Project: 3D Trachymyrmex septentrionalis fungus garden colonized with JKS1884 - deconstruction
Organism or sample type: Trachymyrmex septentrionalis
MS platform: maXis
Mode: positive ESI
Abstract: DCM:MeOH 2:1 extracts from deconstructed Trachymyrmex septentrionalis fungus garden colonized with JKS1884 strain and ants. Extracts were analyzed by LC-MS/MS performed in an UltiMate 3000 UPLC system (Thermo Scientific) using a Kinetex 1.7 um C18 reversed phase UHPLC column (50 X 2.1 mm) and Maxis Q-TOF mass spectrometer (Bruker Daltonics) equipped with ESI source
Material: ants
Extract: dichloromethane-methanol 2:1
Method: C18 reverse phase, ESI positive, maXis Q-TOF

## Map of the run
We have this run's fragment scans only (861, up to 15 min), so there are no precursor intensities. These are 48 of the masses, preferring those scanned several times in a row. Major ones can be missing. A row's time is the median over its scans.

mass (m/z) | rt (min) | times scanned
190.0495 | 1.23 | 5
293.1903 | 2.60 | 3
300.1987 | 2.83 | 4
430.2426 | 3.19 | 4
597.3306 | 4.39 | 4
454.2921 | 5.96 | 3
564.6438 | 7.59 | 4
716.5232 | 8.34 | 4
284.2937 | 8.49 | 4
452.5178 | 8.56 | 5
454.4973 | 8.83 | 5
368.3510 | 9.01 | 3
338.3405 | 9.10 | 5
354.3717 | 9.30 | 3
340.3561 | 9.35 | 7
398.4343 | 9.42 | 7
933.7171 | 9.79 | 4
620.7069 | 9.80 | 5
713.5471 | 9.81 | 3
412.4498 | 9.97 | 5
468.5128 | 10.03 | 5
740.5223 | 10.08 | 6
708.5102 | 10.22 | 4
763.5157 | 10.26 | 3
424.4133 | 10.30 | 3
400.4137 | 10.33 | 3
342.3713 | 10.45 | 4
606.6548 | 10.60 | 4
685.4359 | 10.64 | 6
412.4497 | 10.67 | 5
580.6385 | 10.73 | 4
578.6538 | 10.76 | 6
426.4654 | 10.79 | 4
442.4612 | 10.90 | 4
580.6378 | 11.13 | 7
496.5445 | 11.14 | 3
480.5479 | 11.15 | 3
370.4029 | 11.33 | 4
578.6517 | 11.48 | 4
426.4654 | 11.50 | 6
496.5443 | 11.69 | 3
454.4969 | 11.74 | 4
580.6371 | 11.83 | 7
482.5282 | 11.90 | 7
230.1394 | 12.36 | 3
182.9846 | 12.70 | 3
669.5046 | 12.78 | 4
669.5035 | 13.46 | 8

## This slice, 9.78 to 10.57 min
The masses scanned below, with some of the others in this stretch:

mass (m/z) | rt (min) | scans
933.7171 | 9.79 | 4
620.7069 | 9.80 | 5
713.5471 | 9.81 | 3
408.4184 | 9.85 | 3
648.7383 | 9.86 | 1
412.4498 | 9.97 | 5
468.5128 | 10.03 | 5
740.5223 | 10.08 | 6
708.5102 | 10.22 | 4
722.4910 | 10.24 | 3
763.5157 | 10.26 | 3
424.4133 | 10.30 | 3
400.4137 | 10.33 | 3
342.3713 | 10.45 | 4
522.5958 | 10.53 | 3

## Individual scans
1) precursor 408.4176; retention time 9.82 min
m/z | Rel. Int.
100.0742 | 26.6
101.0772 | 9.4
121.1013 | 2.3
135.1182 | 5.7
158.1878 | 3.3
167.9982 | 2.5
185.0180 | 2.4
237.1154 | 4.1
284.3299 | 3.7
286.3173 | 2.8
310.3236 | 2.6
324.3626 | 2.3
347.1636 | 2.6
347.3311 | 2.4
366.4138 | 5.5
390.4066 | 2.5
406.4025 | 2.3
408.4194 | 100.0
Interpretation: Ion formula probably C27H54NO+. This scan alone may not settle the call.

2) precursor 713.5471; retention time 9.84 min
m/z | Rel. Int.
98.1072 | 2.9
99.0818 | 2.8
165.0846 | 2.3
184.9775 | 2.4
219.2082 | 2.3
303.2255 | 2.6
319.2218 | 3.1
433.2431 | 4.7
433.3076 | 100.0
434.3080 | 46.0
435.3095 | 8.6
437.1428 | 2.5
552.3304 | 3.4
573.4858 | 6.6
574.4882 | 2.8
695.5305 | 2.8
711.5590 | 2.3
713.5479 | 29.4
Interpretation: Ion formula probably C46H74NaO4+. Estimated probability 0.63. Class: Steroids and steroid derivatives.
Peak assignments: 713.5479 = C46H74NaO4+ precursor; 433.3076 = C28H42NaO2+

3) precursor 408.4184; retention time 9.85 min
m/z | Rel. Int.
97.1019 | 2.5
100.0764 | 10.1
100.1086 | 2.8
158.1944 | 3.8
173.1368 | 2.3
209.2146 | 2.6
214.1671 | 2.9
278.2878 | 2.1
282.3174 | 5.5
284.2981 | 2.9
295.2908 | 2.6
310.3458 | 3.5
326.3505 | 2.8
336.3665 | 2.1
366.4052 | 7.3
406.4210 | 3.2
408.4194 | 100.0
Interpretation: Ion formula probably C27H54NO+. This scan alone may not settle the call.

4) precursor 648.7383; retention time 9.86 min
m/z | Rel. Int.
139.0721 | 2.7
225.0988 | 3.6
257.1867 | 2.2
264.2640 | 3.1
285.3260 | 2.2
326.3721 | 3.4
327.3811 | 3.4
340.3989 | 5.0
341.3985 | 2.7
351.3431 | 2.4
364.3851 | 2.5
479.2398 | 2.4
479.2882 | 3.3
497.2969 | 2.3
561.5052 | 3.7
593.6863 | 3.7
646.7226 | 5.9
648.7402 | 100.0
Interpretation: Ion formula probably C45H94N+.

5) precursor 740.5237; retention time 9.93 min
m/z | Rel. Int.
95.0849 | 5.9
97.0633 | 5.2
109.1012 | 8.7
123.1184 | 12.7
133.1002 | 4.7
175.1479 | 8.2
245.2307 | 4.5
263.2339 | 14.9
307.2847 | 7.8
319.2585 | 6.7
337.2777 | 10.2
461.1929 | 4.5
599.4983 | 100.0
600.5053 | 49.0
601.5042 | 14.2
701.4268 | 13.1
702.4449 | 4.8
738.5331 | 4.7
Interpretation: Probably PE 36:4, C41H74NO8P, as [M+H]+. This ion alone may not settle the call. Estimated probability 0.81.
Peak assignments: 337.2777 = C24H35N+•; 175.1479 = C13H19+; 109.1012 = C8H13+; 95.0849 = C7H11+

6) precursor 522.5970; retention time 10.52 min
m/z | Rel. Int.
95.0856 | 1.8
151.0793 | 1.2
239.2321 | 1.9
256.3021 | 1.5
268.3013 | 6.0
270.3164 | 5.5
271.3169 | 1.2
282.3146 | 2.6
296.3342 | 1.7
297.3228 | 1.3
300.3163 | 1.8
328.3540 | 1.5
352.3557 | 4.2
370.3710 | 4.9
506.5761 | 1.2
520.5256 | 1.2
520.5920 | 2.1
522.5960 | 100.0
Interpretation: Ion formula probably C36H76N+.

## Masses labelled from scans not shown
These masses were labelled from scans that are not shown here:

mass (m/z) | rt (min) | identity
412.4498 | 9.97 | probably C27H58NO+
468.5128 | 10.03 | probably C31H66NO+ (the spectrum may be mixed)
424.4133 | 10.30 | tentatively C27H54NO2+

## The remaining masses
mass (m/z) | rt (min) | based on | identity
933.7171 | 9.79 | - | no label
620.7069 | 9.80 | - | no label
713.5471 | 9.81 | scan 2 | tentatively C46H74NaO4+
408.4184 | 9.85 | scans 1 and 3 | tentatively C27H54NO+
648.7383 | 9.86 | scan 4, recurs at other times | tentatively C45H94N+ (perhaps background, or a peak's tail)
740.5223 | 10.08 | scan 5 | likely PE 36:4, C41H74NO8P [M+H]+
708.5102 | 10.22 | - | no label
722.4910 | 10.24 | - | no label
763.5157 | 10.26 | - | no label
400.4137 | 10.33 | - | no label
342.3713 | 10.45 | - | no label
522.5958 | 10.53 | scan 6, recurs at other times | tentatively C36H76N+ (perhaps background, or a peak's tail)